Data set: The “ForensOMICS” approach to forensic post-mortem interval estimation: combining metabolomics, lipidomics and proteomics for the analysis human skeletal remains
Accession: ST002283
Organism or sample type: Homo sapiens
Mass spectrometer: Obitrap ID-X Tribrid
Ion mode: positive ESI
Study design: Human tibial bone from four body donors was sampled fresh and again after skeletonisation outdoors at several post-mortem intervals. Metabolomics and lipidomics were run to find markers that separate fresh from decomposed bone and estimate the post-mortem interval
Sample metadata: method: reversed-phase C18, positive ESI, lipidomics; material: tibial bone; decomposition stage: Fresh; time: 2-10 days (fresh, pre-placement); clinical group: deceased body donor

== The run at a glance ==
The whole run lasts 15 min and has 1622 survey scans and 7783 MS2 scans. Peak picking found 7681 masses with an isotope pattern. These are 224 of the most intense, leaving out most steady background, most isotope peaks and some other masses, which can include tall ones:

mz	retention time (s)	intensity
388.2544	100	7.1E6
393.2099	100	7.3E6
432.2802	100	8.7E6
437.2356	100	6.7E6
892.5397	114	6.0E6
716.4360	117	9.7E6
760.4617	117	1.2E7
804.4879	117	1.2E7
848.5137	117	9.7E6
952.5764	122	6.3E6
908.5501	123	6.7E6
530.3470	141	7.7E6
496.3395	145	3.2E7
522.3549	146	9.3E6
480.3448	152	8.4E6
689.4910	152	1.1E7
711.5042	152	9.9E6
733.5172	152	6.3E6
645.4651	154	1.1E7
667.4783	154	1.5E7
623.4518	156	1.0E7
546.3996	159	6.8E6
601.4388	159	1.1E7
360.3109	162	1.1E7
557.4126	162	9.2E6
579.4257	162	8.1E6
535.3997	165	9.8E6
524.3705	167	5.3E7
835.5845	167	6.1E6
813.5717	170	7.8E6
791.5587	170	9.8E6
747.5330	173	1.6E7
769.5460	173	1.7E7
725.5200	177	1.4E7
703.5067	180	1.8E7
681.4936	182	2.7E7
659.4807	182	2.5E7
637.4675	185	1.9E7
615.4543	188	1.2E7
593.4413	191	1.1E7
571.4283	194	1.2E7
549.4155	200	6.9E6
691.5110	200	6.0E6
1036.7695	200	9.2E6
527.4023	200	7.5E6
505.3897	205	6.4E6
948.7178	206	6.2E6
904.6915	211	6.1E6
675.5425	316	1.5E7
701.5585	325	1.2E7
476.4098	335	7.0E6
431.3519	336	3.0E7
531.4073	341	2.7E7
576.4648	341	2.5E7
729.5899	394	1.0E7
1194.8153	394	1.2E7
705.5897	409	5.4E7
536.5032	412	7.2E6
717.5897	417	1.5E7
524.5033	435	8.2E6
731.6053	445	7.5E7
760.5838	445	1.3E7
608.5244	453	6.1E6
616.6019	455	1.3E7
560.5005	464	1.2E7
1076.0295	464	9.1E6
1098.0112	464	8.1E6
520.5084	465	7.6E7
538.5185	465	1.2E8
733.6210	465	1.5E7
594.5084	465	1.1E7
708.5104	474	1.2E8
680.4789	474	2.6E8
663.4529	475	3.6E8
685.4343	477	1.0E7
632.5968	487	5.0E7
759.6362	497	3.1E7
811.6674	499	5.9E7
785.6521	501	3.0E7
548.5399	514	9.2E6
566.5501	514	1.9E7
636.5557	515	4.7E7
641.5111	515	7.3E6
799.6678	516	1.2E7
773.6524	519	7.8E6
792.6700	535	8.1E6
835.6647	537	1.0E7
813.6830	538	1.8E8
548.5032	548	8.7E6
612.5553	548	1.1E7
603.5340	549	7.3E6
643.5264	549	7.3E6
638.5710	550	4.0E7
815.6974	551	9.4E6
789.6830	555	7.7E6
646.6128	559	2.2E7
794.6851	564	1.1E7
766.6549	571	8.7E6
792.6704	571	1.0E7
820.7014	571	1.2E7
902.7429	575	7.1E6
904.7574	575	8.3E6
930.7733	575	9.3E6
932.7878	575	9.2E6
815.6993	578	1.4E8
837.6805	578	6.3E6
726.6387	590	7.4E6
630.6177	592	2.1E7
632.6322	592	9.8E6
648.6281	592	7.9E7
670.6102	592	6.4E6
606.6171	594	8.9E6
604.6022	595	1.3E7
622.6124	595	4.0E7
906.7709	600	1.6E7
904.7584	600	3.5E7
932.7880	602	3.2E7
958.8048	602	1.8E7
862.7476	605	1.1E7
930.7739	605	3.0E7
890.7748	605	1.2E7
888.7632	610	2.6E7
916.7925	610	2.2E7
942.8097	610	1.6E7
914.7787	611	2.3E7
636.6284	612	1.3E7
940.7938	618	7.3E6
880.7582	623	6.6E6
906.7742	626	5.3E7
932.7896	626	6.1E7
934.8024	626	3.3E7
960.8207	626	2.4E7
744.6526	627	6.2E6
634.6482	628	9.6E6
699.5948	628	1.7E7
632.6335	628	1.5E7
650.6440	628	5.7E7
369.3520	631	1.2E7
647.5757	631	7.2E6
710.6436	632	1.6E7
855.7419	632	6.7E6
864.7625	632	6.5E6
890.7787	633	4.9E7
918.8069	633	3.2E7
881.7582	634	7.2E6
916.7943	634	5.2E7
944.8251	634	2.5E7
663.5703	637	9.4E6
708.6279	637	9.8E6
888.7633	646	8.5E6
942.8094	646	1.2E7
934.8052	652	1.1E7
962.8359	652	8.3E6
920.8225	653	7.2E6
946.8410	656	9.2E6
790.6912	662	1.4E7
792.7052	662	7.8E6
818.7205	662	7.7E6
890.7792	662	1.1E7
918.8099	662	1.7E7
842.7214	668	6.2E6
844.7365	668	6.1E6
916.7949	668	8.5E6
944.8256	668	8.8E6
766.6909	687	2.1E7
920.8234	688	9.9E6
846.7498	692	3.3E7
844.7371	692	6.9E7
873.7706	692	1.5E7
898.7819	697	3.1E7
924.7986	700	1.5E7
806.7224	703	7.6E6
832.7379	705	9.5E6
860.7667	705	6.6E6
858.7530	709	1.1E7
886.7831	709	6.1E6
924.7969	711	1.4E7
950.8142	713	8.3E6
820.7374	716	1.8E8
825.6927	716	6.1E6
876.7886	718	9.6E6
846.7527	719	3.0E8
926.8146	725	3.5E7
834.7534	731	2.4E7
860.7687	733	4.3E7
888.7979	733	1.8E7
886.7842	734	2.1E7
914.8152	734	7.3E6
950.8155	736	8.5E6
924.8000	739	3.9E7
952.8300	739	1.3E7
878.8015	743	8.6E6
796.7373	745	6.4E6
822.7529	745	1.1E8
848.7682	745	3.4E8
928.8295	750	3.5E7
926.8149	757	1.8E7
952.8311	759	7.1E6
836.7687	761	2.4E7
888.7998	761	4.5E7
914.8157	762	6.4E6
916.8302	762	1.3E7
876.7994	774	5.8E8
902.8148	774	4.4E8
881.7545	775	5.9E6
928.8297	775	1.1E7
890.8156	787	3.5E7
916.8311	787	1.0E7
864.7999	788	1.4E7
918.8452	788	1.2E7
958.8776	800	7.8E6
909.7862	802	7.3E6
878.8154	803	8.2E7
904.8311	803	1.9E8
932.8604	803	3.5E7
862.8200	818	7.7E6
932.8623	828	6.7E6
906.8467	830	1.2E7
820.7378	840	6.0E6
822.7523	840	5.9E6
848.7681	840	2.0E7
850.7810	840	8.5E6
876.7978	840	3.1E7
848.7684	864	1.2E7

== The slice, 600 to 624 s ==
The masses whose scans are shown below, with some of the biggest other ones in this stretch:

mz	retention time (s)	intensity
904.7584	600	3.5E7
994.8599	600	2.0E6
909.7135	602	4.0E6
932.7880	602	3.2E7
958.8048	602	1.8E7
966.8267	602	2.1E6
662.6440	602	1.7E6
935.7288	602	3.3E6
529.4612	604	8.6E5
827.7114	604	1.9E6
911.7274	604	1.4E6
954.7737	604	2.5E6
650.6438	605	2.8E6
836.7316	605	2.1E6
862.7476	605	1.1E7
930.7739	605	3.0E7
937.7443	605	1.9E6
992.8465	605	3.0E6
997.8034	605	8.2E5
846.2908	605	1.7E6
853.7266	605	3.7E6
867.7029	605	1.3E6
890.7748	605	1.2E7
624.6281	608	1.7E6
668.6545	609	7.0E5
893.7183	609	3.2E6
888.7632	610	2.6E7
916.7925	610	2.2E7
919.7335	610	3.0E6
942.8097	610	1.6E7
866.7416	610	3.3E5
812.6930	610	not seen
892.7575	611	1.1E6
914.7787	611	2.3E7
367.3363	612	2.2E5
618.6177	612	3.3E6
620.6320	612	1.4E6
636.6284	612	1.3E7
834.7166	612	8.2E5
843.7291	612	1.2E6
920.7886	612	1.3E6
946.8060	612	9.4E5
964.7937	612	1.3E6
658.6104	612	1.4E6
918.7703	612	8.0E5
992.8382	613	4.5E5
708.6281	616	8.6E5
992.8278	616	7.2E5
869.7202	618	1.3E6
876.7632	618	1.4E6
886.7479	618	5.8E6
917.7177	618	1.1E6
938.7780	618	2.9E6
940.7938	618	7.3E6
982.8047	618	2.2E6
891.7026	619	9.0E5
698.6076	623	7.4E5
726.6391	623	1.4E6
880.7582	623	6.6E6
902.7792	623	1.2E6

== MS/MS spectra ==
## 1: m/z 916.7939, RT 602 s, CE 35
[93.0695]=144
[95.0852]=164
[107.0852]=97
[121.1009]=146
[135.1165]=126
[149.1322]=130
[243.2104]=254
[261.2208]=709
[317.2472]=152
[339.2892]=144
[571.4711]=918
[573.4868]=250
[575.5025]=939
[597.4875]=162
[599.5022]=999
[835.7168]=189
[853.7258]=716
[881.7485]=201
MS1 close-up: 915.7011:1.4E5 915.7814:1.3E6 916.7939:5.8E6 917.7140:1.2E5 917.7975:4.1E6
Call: C57H106NO7+; most likely C57H102O7 as [M+NH4]+. No structure assigned. Estimated probability 0.87. Likely class: Glycerolipids.
Peaks:
- 93.0695 C7H9+
- 95.0852 C7H11+
- 107.0852 C8H11+
- 121.1009 C9H13+
- 135.1165 C10H15+
- 149.1322 C11H17+
- 243.2104 C18H27+
- 261.2208 C18H29O+
- 317.2472 C21H33O2+
- 339.2892 C21H39O3+
- 571.4711 C37H63O4+
- 573.4868 C37H65O4+
- 575.5025 C37H67O4+
- 599.5022 C39H67O4+
- 835.7168 C55H95O5+
- 853.7258 C55H97O6+

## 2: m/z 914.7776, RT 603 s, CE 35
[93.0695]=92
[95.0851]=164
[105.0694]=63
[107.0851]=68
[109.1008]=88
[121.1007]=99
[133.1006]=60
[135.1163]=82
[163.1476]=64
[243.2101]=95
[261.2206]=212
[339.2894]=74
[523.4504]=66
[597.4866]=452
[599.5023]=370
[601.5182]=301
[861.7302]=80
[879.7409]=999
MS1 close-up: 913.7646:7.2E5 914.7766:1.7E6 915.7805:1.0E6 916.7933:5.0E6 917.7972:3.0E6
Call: C57H104NO7+; most likely C57H100O7 as [M+NH4]+. No structure assigned. Estimated probability 0.96.
Peaks:
- 93.0695 C7H9+
- 95.0851 C7H11+
- 105.0694 C8H9+
- 107.0851 C8H11+
- 109.1008 C8H13+
- 121.1007 C9H13+
- 135.1163 C10H15+
- 163.1476 C12H19+
- 243.2101 C18H27+
- 261.2206 C18H29O+
- 339.2894 C21H39O3+
- 523.4504 C36H59O2+
- 597.4866 C39H65O4+
- 599.5023 C39H67O4+
- 601.5182 C39H69O4+
- 861.7302 C57H97O5+ (2 H2O + NH3 lost)
- 879.7409 C57H99O6+ (H2O + NH3 lost)

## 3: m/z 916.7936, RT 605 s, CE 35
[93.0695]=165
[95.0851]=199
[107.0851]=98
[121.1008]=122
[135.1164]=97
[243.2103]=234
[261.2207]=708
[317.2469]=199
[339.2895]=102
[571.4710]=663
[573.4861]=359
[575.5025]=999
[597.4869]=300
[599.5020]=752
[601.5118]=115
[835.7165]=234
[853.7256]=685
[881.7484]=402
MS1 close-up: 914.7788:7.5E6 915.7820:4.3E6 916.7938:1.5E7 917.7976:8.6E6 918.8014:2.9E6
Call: C57H106NO7+; most likely C57H102O7 as [M+NH4]+. No structure assigned. Estimated probability 0.87. Likely class: Glycerolipids.
Peaks:
- 93.0695 C7H9+
- 95.0851 C7H11+
- 107.0851 C8H11+
- 121.1008 C9H13+
- 135.1164 C10H15+
- 243.2103 C18H27+
- 261.2207 C18H29O+
- 317.2469 C21H33O2+
- 339.2895 C21H39O3+
- 571.4710 C37H63O4+
- 573.4861 C37H65O4+
- 575.5025 C37H67O4+
- 599.5020 C39H67O4+
- 835.7165 C55H95O5+
- 853.7256 C55H97O6+

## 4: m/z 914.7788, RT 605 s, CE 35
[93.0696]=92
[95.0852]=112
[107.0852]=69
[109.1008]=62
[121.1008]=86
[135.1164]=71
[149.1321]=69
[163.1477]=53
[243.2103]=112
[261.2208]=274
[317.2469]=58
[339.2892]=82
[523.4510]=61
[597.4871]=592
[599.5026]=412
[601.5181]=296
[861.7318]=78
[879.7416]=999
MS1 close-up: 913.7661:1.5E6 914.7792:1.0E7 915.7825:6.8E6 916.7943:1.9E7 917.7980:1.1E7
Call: C57H104NO7+; most likely C57H100O7 as [M+NH4]+. No structure assigned. Estimated probability 0.96. Likely class: Glycerolipids.
Peaks:
- 93.0696 C7H9+
- 95.0852 C7H11+
- 107.0852 C8H11+
- 109.1008 C8H13+
- 121.1008 C9H13+
- 135.1164 C10H15+
- 149.1321 C11H17+
- 163.1477 C12H19+
- 243.2103 C18H27+
- 261.2208 C18H29O+
- 317.2469 C21H33O2+
- 339.2892 C21H39O3+
- 523.4510 C36H59O2+
- 597.4871 C39H65O4+
- 599.5026 C39H67O4+
- 601.5181 C39H69O4+
- 861.7318 C57H97O5+ (2 H2O + NH3 lost)
- 879.7416 C57H99O6+ (H2O + NH3 lost)

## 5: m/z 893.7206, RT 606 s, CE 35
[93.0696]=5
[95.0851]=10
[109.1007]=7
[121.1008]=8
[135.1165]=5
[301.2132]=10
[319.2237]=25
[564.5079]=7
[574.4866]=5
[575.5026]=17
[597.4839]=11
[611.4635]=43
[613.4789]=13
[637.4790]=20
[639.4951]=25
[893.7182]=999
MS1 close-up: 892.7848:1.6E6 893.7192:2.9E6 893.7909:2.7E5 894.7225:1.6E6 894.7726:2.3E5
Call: Best ion formula, uncertain: C55H98NaO7+.
Peaks:
- 93.0696 C7H9+
- 95.0851 C7H11+
- 109.1007 C8H13+
- 121.1008 C9H13+
- 135.1165 C10H15+
- 301.2132 C18H30NaO2+
- 319.2237 C18H32NaO3+
- 575.5026 C37H67O4+
- 637.4790 C39H66NaO5+
- 893.7182 C55H98NaO7+ (precursor)

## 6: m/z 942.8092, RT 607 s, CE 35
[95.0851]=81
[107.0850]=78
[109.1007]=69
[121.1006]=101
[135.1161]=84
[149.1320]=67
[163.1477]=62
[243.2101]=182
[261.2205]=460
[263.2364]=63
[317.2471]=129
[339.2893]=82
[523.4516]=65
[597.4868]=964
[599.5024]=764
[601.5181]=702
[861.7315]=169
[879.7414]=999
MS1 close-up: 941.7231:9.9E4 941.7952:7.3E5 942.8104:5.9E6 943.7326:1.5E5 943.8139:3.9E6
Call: C59H108NO7+; most likely C59H104O7 as [M+NH4]+. No structure assigned. Estimated probability 0.82.
Peaks:
- 95.0851 C7H11+
- 107.0850 C8H11+
- 109.1007 C8H13+
- 121.1006 C9H13+
- 135.1161 C10H15+
- 149.1320 C11H17+
- 163.1477 C12H19+
- 243.2101 C18H27+
- 261.2205 C18H29O+
- 263.2364 C18H31O+
- 317.2471 C21H33O2+
- 339.2893 C21H39O3+
- 597.4868 C39H65O4+
- 599.5024 C39H67O4+
- 601.5181 C39H69O4+
- 861.7315 C57H97O5+
- 879.7414 C57H99O6+

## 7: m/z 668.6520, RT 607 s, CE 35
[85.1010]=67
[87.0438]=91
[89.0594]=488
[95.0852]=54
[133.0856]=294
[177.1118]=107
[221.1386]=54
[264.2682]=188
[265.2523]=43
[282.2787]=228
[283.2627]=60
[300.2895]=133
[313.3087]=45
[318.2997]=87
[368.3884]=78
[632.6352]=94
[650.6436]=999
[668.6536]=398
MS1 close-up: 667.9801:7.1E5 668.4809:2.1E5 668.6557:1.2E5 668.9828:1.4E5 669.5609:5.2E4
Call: Tentatively the lipid Cer 42:0;O3 (C42H85NO4, [M+H]+). Estimated probability 0.56. The spectrum may be mixed.
Peaks:
- 85.1010 C6H13+
- 87.0438 C4H7O2+
- 95.0852 C7H11+
- 264.2682 C18H34N+
- 265.2523 C18H33O+
- 282.2787 C18H36NO+
- 283.2627 C18H35O2+
- 300.2895 C18H38NO2+
- 313.3087 C20H41O2+
- 318.2997 C18H40NO3+
- 368.3884 C24H50NO+
- 650.6436 C42H84NO3+ (H2O lost)
- 668.6536 C42H86NO4+ (precursor)

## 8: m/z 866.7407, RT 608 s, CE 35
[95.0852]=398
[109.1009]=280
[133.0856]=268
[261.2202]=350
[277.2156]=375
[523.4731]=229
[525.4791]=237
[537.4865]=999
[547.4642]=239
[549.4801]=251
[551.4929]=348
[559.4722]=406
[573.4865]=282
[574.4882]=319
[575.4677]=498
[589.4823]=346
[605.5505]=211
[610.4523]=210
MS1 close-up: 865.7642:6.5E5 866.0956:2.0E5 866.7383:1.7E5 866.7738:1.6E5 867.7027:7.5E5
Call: Best ion formula, uncertain: C52H100NO8+. This scan alone may not settle the call. The spectrum may be mixed.

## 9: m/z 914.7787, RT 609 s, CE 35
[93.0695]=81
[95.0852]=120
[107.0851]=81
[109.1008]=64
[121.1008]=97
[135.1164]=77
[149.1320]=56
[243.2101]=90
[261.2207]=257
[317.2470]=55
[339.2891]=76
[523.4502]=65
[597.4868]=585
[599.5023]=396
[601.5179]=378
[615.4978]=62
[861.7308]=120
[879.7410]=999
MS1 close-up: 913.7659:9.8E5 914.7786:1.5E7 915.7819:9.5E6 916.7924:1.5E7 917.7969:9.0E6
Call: C57H104NO7+; most likely C57H100O7 as [M+NH4]+. No structure assigned. Estimated probability 0.96. Likely class: Glycerolipids.
Peaks:
- 93.0695 C7H9+
- 95.0852 C7H11+
- 107.0851 C8H11+
- 109.1008 C8H13+
- 121.1008 C9H13+
- 135.1164 C10H15+
- 149.1320 C11H17+
- 243.2101 C18H27+
- 261.2207 C18H29O+
- 317.2470 C21H33O2+
- 339.2891 C21H39O3+
- 523.4502 C36H59O2+
- 597.4868 C39H65O4+
- 599.5023 C39H67O4+
- 601.5179 C39H69O4+
- 615.4978 C39H67O5+
- 861.7308 C57H97O5+ (2 H2O + NH3 lost)
- 879.7410 C57H99O6+ (H2O + NH3 lost)

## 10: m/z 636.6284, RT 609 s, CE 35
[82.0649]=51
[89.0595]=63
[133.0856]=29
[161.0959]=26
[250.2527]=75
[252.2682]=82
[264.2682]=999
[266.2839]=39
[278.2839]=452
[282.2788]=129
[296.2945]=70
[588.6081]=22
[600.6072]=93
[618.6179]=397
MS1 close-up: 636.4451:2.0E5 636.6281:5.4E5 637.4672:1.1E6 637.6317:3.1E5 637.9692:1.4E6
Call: Level 3: Cer 41:1;O2 | C41H81NO3 | [M+H]+. Only the total of carbons and double bonds is known.
Peaks:
- 82.0649 C5H8N+
- 250.2527 C17H32N+
- 252.2682 C17H34N+
- 264.2682 C18H34N+
- 278.2839 C19H36N+
- 282.2788 C18H36NO+
- 296.2945 C19H38NO+
- 600.6072 C41H78NO+ (2 H2O lost)
- 618.6179 C41H80NO2+ (H2O lost)

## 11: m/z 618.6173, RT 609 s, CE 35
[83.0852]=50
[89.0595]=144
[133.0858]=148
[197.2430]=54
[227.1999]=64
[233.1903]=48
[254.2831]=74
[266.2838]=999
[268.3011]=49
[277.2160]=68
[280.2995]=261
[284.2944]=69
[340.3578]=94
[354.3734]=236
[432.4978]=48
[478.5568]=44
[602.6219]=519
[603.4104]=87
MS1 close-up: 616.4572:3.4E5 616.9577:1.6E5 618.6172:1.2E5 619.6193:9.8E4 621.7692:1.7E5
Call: Best ion formula, uncertain: C41H80NO2+. Estimated probability 0.59.
Peaks:
- 83.0852 C6H11+
- 227.1999 C14H27O2+
- 254.2831 C17H36N+
- 266.2838 C18H36N+
- 277.2160 C18H29O2+
- 280.2995 C19H38N+
- 284.2944 C18H38NO+

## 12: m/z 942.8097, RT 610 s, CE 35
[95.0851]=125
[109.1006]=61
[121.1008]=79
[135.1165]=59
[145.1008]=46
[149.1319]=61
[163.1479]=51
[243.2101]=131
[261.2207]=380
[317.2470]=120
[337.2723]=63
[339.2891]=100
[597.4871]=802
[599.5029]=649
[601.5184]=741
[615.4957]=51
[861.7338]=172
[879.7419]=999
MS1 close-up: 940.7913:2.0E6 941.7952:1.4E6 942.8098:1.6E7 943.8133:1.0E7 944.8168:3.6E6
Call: C59H108NO7+; most likely C59H104O7 as [M+NH4]+. No structure assigned. Estimated probability 0.82.
Peaks:
- 95.0851 C7H11+
- 109.1006 C8H13+
- 121.1008 C9H13+
- 135.1165 C10H15+
- 145.1008 C11H13+
- 149.1319 C11H17+
- 163.1479 C12H19+
- 243.2101 C18H27+
- 261.2207 C18H29O+
- 317.2470 C21H33O2+
- 337.2723 C21H37O3+
- 339.2891 C21H39O3+
- 597.4871 C39H65O4+
- 599.5029 C39H67O4+
- 601.5184 C39H69O4+
- 615.4957 C39H67O5+
- 861.7338 C57H97O5+
- 879.7419 C57H99O6+

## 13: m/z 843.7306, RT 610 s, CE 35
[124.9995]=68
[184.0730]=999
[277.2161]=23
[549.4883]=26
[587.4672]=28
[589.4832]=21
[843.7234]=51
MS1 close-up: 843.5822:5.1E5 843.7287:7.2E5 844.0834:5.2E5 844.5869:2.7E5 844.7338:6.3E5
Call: Lipid SM 44:1;O2 (C49H99N2O6P, [M+H]+); chains and positions are not fixed. Estimated probability 0.98.
Peaks:
- 124.9995 C2H6O4P+
- 184.0730 C5H15NO4P+
- 843.7234 C49H100N2O6P+ (precursor)

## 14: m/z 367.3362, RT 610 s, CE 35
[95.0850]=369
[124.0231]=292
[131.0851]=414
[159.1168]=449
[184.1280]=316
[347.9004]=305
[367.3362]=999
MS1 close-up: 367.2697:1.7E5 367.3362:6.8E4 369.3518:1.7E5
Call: Best ion formula, uncertain: C27H43+. This scan alone may not settle the call. Estimated probability 0.68. The spectrum may be mixed.
Candidates for C27H44O [M+H-H2O]+, with the chance of each:
- 20% Previtamin D3, CC1=C(C=CC2=CCCC3(C)C2CCC3C(C)CCCC(C)C)CC(O)CC1
- 80% none of these
Peaks:
- 95.0850 C7H11+
- 131.0851 C10H11+
- 159.1168 C12H15+
- 367.3362 C27H43+ (precursor)

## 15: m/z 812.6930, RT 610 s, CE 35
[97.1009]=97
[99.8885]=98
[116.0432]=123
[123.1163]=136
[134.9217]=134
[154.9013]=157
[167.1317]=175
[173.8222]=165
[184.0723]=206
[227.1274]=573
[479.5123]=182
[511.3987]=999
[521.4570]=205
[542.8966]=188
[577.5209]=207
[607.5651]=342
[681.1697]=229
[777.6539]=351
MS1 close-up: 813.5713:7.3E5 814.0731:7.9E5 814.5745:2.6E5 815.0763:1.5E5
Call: Best ion formula, uncertain: C48H94NO8+.
Peaks:
- 97.1009 C7H13+
- 123.1163 C9H15+
- 227.1274 C12H19O4+
- 511.3987 C30H55O6+
- 521.4570 C33H61O4+
- 607.5651 C39H75O4+

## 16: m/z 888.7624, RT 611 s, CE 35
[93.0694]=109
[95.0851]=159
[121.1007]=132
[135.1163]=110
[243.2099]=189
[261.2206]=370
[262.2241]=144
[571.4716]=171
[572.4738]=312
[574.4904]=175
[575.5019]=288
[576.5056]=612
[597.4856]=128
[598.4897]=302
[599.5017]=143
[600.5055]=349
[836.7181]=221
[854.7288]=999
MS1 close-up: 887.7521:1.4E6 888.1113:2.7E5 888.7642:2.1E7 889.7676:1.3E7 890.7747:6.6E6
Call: Ion formula C55H102NO7+; adduct and structure open.

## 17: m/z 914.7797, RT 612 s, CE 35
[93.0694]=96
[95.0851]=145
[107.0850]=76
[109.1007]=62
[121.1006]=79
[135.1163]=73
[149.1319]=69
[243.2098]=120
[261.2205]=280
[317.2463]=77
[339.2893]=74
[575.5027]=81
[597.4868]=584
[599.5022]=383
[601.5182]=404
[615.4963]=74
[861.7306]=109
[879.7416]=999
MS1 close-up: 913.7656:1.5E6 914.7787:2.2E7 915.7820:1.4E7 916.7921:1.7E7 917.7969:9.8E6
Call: Ion formula C57H104NO7+; adduct and structure open. Estimated probability 0.96. Likely class: Glycerolipids.
Peaks:
- 93.0694 C7H9+
- 95.0851 C7H11+
- 107.0850 C8H11+
- 109.1007 C8H13+
- 121.1006 C9H13+
- 135.1163 C10H15+
- 149.1319 C11H17+
- 243.2098 C18H27+
- 261.2205 C18H29O+
- 317.2463 C21H33O2+
- 339.2893 C21H39O3+
- 575.5027 C37H67O4+
- 597.4868 C39H65O4+
- 599.5022 C39H67O4+
- 601.5182 C39H69O4+
- 615.4963 C39H67O5+
- 861.7306 C57H97O5+ (2 H2O + NH3 lost)
- 879.7416 C57H99O6+ (H2O + NH3 lost)

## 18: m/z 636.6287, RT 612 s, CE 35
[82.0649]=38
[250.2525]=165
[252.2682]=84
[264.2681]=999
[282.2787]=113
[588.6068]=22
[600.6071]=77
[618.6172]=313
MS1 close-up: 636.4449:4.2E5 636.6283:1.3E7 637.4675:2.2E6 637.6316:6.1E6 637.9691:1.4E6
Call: ceramide; Cer 18:1;O2/23:0; C41H81NO3; [M+H]+.
Peaks:
- 250.2525 C17H32N+
- 252.2682 C17H34N+
- 264.2681 C18H34N+
- 282.2787 C18H36NO+
- 600.6071 C41H78NO+ (2 H2O lost)
- 618.6172 C41H80NO2+ (H2O lost)

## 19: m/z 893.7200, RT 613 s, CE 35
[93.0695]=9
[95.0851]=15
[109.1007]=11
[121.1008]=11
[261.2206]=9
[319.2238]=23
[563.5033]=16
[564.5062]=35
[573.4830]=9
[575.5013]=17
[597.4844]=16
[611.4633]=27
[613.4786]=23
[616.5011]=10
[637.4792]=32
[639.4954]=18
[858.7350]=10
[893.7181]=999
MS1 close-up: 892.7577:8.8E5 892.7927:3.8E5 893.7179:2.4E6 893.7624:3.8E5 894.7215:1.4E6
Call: Best ion formula, uncertain: C55H98NaO7+.
Peaks:
- 93.0695 C7H9+
- 95.0851 C7H11+
- 109.1007 C8H13+
- 121.1008 C9H13+
- 261.2206 C18H29O+
- 319.2238 C18H32NaO3+
- 563.5033 C36H67O4+
- 573.4830 C35H66NaO4+
- 637.4792 C39H66NaO5+
- 893.7181 C55H98NaO7+ (precursor)

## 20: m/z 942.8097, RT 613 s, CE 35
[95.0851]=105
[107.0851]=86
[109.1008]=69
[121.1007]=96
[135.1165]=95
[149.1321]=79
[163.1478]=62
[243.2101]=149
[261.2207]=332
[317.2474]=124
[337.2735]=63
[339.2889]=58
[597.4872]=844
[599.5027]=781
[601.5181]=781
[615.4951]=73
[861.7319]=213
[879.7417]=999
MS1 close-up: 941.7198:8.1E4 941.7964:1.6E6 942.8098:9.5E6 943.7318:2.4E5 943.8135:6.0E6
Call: C59H108NO7+; most likely C59H104O7 as [M+NH4]+. No structure assigned. Estimated probability 0.82.
Peaks:
- 95.0851 C7H11+
- 107.0851 C8H11+
- 109.1008 C8H13+
- 121.1007 C9H13+
- 135.1165 C10H15+
- 149.1321 C11H17+
- 163.1478 C12H19+
- 243.2101 C18H27+
- 261.2207 C18H29O+
- 317.2474 C21H33O2+
- 337.2735 C21H37O3+
- 339.2889 C21H39O3+
- 597.4872 C39H65O4+
- 599.5027 C39H67O4+
- 601.5181 C39H69O4+
- 615.4951 C39H67O5+
- 861.7319 C57H97O5+
- 879.7417 C57H99O6+

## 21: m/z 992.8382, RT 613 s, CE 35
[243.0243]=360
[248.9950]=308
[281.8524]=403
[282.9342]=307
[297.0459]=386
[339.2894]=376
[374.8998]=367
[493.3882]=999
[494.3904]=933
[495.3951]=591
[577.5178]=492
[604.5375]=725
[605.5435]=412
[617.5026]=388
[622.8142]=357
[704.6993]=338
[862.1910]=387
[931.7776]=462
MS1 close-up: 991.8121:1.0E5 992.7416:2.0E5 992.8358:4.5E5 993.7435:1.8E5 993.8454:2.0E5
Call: Unknown.

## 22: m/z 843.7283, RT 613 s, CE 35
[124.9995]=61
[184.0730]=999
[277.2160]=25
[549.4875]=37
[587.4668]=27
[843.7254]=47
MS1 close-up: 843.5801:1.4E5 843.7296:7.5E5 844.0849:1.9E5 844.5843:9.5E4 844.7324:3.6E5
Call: sphingomyelin; SM 44:1;O2; C49H99N2O6P; [M+H]+.
Peaks:
- 124.9995 C2H6O4P+
- 184.0730 C5H15NO4P+
- 843.7254 C49H100N2O6P+ (precursor)

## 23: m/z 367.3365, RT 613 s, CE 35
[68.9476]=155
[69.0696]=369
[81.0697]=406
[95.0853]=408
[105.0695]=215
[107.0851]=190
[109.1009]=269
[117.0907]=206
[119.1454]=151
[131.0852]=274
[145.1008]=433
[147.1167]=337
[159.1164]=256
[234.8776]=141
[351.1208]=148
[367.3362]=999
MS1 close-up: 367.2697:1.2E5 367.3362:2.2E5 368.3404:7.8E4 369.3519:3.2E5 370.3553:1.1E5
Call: Best ion formula, uncertain: C27H43+. This scan alone may not settle the call. Estimated probability 0.70.
Candidates for C27H44O [M+H-H2O]+, with the chance of each:
- 20% Previtamin D3, CC1=C(C=CC2=CCCC3(C)C2CCC3C(C)CCCC(C)C)CC(O)CC1
- 80% none of these
Peaks:
- 69.0696 C5H9+
- 81.0697 C6H9+
- 95.0853 C7H11+
- 105.0695 C8H9+
- 107.0851 C8H11+
- 109.1009 C8H13+
- 131.0852 C10H11+
- 145.1008 C11H13+
- 147.1167 C11H15+
- 159.1164 C12H15+
- 367.3362 C27H43+ (precursor)

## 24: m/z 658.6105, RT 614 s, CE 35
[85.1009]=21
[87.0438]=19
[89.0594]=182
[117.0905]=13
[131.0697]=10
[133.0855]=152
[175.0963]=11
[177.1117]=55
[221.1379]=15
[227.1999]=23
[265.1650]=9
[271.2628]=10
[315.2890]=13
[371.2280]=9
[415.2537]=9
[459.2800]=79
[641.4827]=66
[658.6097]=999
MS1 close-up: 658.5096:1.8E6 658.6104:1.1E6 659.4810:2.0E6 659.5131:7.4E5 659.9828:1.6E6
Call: Elutes with scan 10, and together they fit one molecule, C41H81NO3, as [M+H]+ there and [M+Na]+ here. Lipid Cer 41:1;O2 (C41H81NO3, [M+Na]+); chains and positions are not fixed. Another ion of the same compound would help confirm this. Estimated probability 0.92.
Peaks:
- 85.1009 C6H13+
- 87.0438 C4H7O2+
- 117.0905 C6H13O2+
- 131.0697 C6H11O3+
- 227.1999 C14H27O2+
- 271.2628 C17H35O2+
- 315.2890 C19H39O3+
- 658.6097 C41H81NNaO3+ (precursor)

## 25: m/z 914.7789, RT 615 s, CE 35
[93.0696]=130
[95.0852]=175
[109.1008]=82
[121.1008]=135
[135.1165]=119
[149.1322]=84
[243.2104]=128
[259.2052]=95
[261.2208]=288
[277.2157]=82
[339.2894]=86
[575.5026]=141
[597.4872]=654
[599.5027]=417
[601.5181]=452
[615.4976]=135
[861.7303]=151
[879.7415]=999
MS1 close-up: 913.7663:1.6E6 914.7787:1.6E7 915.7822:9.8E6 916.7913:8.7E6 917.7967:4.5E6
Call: C57H104NO7+; most likely C57H100O7 as [M+NH4]+. No structure assigned. Estimated probability 0.96.
Peaks:
- 93.0696 C7H9+
- 95.0852 C7H11+
- 109.1008 C8H13+
- 121.1008 C9H13+
- 135.1165 C10H15+
- 149.1322 C11H17+
- 243.2104 C18H27+
- 259.2052 C18H27O+
- 261.2208 C18H29O+
- 277.2157 C18H29O2+
- 339.2894 C21H39O3+
- 575.5026 C37H67O4+
- 597.4872 C39H65O4+
- 599.5027 C39H67O4+
- 601.5181 C39H69O4+
- 615.4976 C39H67O5+
- 861.7303 C57H97O5+ (2 H2O + NH3 lost)
- 879.7415 C57H99O6+ (H2O + NH3 lost)

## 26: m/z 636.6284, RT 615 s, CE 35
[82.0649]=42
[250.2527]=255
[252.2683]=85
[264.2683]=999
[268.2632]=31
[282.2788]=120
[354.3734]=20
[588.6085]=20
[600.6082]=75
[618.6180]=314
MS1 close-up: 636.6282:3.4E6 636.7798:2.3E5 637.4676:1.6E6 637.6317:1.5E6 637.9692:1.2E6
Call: Fragments are those of a ceramide. Mass fits Cer 18:1;O2/23:0, C41H81NO3, as [M+H]+.
Peaks:
- 82.0649 C5H8N+
- 250.2527 C17H32N+
- 252.2683 C17H34N+
- 264.2683 C18H34N+
- 282.2788 C18H36NO+
- 600.6082 C41H78NO+ (2 H2O lost)
- 618.6180 C41H80NO2+ (H2O lost)

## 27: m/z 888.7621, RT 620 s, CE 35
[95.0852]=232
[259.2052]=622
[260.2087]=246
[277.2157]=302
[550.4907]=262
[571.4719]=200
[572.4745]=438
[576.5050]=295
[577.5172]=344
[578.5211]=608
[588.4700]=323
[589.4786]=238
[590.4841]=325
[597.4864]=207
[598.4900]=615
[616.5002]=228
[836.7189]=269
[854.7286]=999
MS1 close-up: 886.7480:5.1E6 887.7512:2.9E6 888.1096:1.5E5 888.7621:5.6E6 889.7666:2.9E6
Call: Ion formula C55H102NO7+; adduct and structure open.

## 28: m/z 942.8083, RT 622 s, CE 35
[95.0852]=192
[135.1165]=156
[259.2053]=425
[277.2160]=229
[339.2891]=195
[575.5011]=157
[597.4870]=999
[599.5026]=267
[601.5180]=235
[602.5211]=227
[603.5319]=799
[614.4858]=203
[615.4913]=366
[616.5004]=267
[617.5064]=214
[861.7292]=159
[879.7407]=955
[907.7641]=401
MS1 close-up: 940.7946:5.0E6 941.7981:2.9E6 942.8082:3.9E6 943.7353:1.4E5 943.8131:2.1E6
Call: C59H108NO7+; most likely C59H104O7 as [M+NH4]+. No structure assigned. This scan alone may not settle the call. Estimated probability 0.77.
Peaks:
- 95.0852 C7H11+
- 135.1165 C10H15+
- 259.2053 C18H27O+
- 277.2160 C18H29O2+
- 339.2891 C21H39O3+
- 575.5011 C37H67O4+
- 597.4870 C39H65O4+
- 599.5026 C39H67O4+
- 601.5180 C39H69O4+
- 603.5319 C39H71O4+
- 861.7292 C57H97O5+
- 879.7407 C57H99O6+

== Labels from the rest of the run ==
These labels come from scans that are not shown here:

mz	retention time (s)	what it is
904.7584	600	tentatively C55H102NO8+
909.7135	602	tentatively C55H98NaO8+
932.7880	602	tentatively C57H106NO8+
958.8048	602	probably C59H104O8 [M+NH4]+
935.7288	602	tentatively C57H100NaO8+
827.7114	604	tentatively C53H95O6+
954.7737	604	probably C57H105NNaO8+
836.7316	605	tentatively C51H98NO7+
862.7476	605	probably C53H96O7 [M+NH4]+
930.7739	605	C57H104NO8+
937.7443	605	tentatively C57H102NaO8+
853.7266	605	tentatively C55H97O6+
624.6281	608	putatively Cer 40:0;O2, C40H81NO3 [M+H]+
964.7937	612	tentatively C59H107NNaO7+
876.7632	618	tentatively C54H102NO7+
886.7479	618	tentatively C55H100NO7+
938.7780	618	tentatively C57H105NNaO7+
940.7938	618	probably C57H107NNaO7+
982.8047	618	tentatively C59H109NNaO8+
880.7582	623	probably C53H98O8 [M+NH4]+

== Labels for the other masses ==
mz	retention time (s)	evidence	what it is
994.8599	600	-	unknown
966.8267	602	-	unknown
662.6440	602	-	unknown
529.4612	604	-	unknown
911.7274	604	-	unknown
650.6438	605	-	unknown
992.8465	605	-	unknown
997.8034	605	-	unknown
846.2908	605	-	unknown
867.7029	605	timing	probably [M+Na]+ of the molecule that gives 862.7476 (C53H96O7)
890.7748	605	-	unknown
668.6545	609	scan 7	tentatively Cer 42:0;O3, C42H85NO4 [M+H]+ (the spectrum may be mixed)
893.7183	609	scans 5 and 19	tentatively C55H98NaO7+
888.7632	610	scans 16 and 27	probably C55H102NO7+
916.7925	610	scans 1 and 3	probably C57H102O7 [M+NH4]+
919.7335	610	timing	probably [M+Na]+ of the molecule that gives 914.7787 (C57H100O7)
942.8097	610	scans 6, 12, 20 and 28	probably C59H104O7 [M+NH4]+
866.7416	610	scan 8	tentatively C52H100NO8+ (the spectrum may be mixed)
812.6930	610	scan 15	tentatively C48H94NO8+ (not in the survey scan, so doubtful)
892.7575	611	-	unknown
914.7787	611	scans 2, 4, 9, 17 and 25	probably C57H100O7 [M+NH4]+
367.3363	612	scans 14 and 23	tentatively C27H43+ (the spectrum may be mixed)
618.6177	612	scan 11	tentatively C41H80NO2+
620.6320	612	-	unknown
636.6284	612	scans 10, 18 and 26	Cer 41:1;O2, C41H81NO3 [M+H]+
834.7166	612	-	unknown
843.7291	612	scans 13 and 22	SM 44:1;O2, C49H99N2O6P [M+H]+
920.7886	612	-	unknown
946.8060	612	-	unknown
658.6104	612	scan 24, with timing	probably [M+Na]+ of the molecule that gives 636.6284 (Cer 41:1;O2)
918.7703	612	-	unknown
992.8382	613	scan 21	unknown
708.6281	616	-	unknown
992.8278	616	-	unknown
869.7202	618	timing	probably [M+H]+ of the molecule that gives 886.7479 (tentatively C55H96O7)
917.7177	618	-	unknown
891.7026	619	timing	probably [M+Na]+ of the molecule that gives 886.7479 (tentatively C55H96O7)
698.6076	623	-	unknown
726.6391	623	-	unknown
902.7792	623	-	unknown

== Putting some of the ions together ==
- At 605 s, 2 masses probably come from one molecule, C53H96O7: 862.7476 [M+NH4]+ and 867.7029 [M+Na]+.
- At 611 s, 2 masses probably come from one molecule, C57H100O7: 914.7787 [M+NH4]+ and 919.7335 [M+Na]+.
- At 612 s, 2 masses probably come from one molecule, Cer 41:1;O2 (C41H81NO3): 636.6284 [M+H]+ and 658.6104 [M+Na]+.
- At 618 s, 3 masses probably come from one molecule, C55H96O7: 886.7479 [M+NH4]+, 869.7202 [M+H]+ and 891.7026 [M+Na]+.